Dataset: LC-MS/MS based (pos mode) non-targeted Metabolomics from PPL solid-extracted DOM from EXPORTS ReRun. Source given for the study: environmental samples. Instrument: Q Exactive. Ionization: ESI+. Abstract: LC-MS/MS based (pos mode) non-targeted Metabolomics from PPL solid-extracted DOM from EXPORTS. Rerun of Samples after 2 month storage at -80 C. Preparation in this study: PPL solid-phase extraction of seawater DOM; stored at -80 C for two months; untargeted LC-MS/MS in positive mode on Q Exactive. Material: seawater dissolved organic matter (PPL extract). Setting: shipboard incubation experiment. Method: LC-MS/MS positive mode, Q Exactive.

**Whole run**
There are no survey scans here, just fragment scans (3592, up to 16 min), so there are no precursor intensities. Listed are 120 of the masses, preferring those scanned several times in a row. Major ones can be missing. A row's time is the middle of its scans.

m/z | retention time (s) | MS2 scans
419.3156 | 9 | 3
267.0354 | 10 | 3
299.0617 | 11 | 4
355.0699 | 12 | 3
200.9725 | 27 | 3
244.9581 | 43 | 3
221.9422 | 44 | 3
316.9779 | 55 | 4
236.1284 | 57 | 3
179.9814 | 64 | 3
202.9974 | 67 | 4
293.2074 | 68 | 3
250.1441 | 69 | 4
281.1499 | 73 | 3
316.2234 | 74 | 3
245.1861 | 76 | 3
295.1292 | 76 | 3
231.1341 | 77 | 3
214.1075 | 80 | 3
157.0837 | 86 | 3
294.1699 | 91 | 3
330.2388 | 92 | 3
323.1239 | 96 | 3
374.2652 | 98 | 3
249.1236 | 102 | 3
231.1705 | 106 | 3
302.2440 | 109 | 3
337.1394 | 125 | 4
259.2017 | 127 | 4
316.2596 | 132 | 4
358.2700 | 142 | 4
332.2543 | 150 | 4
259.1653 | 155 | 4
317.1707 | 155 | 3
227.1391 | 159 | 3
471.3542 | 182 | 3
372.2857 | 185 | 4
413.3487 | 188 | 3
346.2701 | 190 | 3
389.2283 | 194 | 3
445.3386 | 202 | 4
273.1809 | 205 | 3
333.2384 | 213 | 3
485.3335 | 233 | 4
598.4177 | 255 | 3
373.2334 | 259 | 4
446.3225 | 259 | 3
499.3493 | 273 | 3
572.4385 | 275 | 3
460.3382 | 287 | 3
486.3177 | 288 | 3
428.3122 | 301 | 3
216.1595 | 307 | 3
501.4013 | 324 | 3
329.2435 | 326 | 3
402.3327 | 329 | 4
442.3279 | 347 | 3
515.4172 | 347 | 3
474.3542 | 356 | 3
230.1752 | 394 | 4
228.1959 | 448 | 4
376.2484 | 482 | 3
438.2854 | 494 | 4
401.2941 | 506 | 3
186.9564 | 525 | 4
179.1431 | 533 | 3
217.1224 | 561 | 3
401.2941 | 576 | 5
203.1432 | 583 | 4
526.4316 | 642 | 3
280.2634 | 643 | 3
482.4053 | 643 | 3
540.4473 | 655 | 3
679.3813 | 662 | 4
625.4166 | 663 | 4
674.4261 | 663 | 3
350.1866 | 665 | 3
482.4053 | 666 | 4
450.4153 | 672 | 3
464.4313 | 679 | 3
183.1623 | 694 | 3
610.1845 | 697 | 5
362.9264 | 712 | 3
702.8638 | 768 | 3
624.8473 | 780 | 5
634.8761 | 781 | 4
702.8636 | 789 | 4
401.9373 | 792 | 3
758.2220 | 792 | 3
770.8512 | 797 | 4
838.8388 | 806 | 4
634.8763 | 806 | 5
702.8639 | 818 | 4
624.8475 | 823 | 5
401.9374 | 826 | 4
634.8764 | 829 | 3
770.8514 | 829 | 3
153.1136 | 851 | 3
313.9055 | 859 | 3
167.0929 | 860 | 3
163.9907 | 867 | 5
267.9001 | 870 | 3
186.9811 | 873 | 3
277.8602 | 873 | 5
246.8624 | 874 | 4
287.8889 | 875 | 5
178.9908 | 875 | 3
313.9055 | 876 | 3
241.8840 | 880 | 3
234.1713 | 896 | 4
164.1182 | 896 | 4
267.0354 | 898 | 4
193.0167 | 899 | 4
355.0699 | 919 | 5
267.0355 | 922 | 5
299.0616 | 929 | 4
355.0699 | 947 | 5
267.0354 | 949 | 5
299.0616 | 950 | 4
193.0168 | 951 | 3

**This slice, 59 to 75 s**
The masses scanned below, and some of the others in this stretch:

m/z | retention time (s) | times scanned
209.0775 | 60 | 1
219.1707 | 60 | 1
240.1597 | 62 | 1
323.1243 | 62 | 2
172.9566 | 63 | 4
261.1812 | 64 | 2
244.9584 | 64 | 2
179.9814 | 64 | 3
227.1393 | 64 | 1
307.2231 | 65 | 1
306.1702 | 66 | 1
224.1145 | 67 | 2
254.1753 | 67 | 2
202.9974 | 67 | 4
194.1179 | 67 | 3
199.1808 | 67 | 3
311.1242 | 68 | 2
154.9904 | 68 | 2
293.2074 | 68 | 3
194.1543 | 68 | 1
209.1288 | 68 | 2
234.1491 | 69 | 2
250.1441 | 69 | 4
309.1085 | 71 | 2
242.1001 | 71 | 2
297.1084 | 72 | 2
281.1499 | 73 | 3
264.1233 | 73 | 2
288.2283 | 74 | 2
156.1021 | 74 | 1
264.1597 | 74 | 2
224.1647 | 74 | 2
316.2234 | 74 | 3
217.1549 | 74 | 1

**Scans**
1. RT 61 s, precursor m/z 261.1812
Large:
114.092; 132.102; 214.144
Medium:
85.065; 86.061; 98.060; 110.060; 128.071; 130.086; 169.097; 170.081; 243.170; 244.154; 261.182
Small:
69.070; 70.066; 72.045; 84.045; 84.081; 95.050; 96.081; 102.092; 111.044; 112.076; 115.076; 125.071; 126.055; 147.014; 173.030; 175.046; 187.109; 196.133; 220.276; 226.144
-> Likely formula C12H24N2O4 ([M+H]+, ion C12H25N2O4+). (p = 0.95).
Assigned peaks: 85.065: C5H9O+; 86.061: C4H8NO+; 98.060: C5H8NO+; 102.092: C5H12NO+; 110.060: C6H8NO+; 114.092: C6H12NO+; 128.071: C6H10NO2+; 130.086: C6H12NO2+; 132.102: C6H14NO2+; 214.144: C11H20NO3+ loss of CH5NO; 243.170: C12H23N2O3+ loss of H2O; 244.154: C12H22NO4+ loss of NH3; 261.182: C12H25N2O4+ (precursor)

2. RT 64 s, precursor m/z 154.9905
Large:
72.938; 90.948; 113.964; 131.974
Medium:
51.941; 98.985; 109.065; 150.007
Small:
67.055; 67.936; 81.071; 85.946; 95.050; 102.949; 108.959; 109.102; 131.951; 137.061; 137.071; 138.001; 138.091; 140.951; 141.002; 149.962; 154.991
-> Likely inorganic or metal-containing ion. (p = 0.80)

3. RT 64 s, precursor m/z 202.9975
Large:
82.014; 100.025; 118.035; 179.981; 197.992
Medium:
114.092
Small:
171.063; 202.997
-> Reads as magnesium adduct ion (MgC4H7N2O4S+). (p = 0.50)

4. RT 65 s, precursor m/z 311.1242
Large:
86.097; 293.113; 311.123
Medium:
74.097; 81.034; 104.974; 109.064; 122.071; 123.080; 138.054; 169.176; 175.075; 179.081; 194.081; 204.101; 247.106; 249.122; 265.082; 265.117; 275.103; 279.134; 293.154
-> Likely formula C14H18N2O6 ([M+H]+, ion C14H19N2O6+). This scan alone may not settle the call. (p = 0.76).
Assigned peaks: 74.097: C4H12N+; 81.034: C5H5O+; 86.097: C5H12N+; 109.064: C7H9O+; 123.080: C8H11O+; 138.054: C7H8NO2+; 179.081: C9H11N2O2+; 194.081: C10H12NO3+; 265.082: C12H13N2O5+ loss of C2H6O; 275.103: C14H15N2O4+ loss of 2 H2O; 293.113: C14H17N2O5+ loss of H2O; 311.123: C14H19N2O6+ (precursor)

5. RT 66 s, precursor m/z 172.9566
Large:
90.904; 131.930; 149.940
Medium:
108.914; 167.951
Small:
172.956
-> Likely inorganic or metal-containing ion. (p = 0.80)

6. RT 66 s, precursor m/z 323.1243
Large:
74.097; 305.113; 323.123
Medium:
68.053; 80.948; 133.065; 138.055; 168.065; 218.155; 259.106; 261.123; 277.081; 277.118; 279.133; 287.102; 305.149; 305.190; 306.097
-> Ion formula C15H19N2O6+; adduct and structure open. (p = 0.96).
Assigned peaks: 74.097: C4H12N+; 133.065: C9H9O+; 138.055: C7H8NO2+; 168.065: C8H10NO3+; 259.106: C11H17NO6+•; 277.118: C14H17N2O4+ loss of CH2O2; 305.113: C15H17N2O5+ loss of H2O; 323.123: C15H19N2O6+ (precursor)

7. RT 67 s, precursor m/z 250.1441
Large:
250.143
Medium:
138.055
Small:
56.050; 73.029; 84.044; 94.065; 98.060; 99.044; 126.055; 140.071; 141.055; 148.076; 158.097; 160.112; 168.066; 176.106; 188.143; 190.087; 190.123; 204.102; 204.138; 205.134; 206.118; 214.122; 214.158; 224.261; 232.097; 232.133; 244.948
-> Ion formula C14H20NO3+; adduct and structure open. (p = 0.95).
Assigned peaks: 56.050: C3H6N+; 73.029: C3H5O2+; 84.044: C4H6NO+; 94.065: C6H8N+; 98.060: C5H8NO+; 99.044: C5H7O2+; 126.055: C6H8NO2+; 138.055: C7H8NO2+; 140.071: C7H10NO2+; 141.055: C7H9O3+; 148.076: C9H10NO+; 158.097: C11H12N+ loss of C3H8O3; 160.112: C11H14N+ loss of C3H6O3; 168.066: C8H10NO3+ loss of C6H10; 188.143: C13H18N+ loss of CH2O3; 190.087: C11H12NO2+ loss of C3H8O; 190.123: C12H16NO+ loss of C2H4O2; 204.102: C12H14NO2+ loss of C2H6O; 204.138: C13H18NO+ loss of CH2O2; 206.118: C12H16NO2+ loss of C2H4O; 214.122: C14H16NO+ loss of 2 H2O; 250.143: C14H20NO3+ (precursor)

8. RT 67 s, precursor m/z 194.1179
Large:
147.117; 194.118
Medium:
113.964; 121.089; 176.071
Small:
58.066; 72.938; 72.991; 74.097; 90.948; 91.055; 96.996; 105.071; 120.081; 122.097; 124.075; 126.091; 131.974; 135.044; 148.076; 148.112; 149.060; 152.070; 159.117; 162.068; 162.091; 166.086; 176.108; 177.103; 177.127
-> Ion formula C11H16NO2+; adduct and structure open.

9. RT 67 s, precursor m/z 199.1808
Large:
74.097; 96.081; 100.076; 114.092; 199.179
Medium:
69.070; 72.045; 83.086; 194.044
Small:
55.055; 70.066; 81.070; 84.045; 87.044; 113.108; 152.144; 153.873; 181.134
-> Likely formula C11H22N2O ([M+H]+, ion C11H23N2O+). (p = 0.91). Likely class: Organic carbonic acids and derivatives.
Assigned peaks: 69.070: C5H9+; 72.045: C3H6NO+; 74.097: C4H12N+; 83.086: C6H11+; 96.081: C6H10N+; 100.076: C5H10NO+ loss of C6H13N; 113.108: C6H13N2+ loss of C5H10O; 114.092: C6H12NO+ loss of C5H11N; 199.179: C11H23N2O+ (precursor)
Ranked candidates for C11H22N2O [M+H]+: 3-cyclohexyl-1,1-diethylurea, CCN(CC)C(=O)NC1CCCCC1 20%; something else 80%

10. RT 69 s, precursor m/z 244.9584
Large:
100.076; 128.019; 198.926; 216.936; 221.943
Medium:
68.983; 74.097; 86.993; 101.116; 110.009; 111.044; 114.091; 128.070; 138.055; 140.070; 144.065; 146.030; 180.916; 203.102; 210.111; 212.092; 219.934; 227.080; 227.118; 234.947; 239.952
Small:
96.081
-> No confident formula. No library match.

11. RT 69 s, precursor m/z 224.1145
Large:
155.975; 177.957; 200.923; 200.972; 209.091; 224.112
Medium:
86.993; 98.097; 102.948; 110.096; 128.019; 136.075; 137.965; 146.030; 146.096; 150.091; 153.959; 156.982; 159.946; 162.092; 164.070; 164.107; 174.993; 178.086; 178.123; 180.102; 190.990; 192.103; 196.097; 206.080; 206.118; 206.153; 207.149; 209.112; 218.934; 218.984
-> Best ion formula, uncertain: C9H14N5O2+. This scan alone may not settle the call.

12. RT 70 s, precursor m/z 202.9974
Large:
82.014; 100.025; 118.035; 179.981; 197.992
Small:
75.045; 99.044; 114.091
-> Reads as magnesium adduct ion (MgC4H7N2O4S+). (p = 0.50)

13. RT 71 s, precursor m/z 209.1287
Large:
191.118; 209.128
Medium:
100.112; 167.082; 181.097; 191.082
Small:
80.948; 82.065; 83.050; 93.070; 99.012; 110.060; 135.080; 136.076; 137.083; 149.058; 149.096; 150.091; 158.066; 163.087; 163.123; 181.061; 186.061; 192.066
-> Ion formula C11H17N2O2+; adduct and structure open. (p = 0.99).
Assigned peaks: 82.065: C5H8N+; 83.050: C5H7O+; 93.070: C7H9+; 100.112: C6H14N+; 110.060: C6H8NO+ loss of C5H9NO; 135.080: C9H11O+ loss of C2H6N2O; 136.076: C8H10NO+ loss of C3H7NO; 149.096: C10H13O+ loss of CH4N2O; 150.091: C9H12NO+ loss of C2H5NO; 163.087: C9H11N2O+ loss of C2H6O; 163.123: C10H15N2+ loss of CH2O2; 167.082: C8H11N2O2+ loss of C3H6; 181.097: C9H13N2O2+ loss of C2H4; 191.118: C11H15N2O+ loss of H2O; 209.128: C11H17N2O2+ (precursor)

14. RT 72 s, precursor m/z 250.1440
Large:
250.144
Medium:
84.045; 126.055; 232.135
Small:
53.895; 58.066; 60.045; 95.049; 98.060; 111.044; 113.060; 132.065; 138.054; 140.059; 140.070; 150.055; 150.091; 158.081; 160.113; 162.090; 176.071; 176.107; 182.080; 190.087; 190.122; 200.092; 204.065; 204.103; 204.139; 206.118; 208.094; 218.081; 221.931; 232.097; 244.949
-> Ion formula C14H20NO3+; adduct and structure open. (p = 0.97).
Assigned peaks: 58.066: C3H8N+; 60.045: C2H6NO+; 84.045: C4H6NO+; 95.049: C6H7O+; 98.060: C5H8NO+; 111.044: C6H7O2+; 113.060: C6H9O2+; 126.055: C6H8NO2+; 132.065: C5H10NO3+; 140.070: C7H10NO2+; 150.055: C8H8NO2+; 158.081: C7H12NO3+ loss of C7H8; 160.113: C11H14N+ loss of C3H6O3; 176.071: C10H10NO2+ loss of C4H10O; 176.107: C11H14NO+ loss of C3H6O2; 190.087: C11H12NO2+ loss of C3H8O; 204.103: C12H14NO2+ loss of C2H6O; 204.139: C13H18NO+ loss of CH2O2; 206.118: C12H16NO2+ loss of C2H4O; 250.144: C14H20NO3+ (precursor)

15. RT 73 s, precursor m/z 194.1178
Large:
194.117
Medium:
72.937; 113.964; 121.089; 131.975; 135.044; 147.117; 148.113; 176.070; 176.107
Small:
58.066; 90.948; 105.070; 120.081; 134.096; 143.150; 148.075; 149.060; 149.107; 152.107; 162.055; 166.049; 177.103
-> Ion formula C11H16NO2+; adduct and structure open. (p = 0.99).
Assigned peaks: 58.066: C3H8N+; 105.070: C8H9+ loss of C3H7NO2; 120.081: C8H10N+ loss of C3H6O2; 121.089: C8H11N+•; 134.096: C9H12N+ loss of C2H4O2; 135.044: C8H7O2+ loss of C3H9N; 148.075: C9H10NO+ loss of C2H6O; 148.113: C10H14N+ loss of CH2O2; 149.060: C9H9O2+ loss of C2H7N; 152.107: C9H14NO+ loss of C2H2O; 176.107: C11H14NO+ loss of H2O; 194.117: C11H16NO2+ (precursor)

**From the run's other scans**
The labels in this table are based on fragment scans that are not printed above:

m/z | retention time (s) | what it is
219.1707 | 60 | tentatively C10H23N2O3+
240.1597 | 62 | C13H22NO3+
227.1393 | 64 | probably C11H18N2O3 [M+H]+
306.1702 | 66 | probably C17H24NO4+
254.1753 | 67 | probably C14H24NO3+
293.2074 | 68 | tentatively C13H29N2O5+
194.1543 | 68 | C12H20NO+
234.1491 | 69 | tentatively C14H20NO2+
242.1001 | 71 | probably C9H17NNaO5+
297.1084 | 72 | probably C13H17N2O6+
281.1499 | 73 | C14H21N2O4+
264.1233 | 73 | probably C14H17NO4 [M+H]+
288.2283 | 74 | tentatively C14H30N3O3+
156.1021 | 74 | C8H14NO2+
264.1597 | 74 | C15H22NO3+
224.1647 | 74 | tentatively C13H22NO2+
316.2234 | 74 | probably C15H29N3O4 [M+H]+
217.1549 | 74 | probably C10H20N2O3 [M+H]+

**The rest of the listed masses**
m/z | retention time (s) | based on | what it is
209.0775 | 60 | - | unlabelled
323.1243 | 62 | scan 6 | C15H19N2O6+
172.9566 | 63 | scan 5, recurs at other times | probably an inorganic or metal-containing ion (perhaps background, or a peak's tail)
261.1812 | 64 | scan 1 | probably C12H24N2O4 [M+H]+
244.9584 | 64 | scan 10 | unlabelled
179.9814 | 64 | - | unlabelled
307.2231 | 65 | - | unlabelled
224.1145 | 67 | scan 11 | tentatively C9H14N5O2+
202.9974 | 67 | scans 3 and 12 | probably a magnesium adduct ion
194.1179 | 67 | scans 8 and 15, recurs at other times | probably C11H16NO2+ (perhaps background, or a peak's tail)
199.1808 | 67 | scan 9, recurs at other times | probably C11H22N2O [M+H]+ (perhaps background, or a peak's tail)
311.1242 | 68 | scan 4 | probably C14H18N2O6 [M+H]+
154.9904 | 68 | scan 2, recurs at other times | probably an inorganic or metal-containing ion (perhaps background, or a peak's tail)
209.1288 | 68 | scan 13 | C11H17N2O2+
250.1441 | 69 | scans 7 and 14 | C14H20NO3+
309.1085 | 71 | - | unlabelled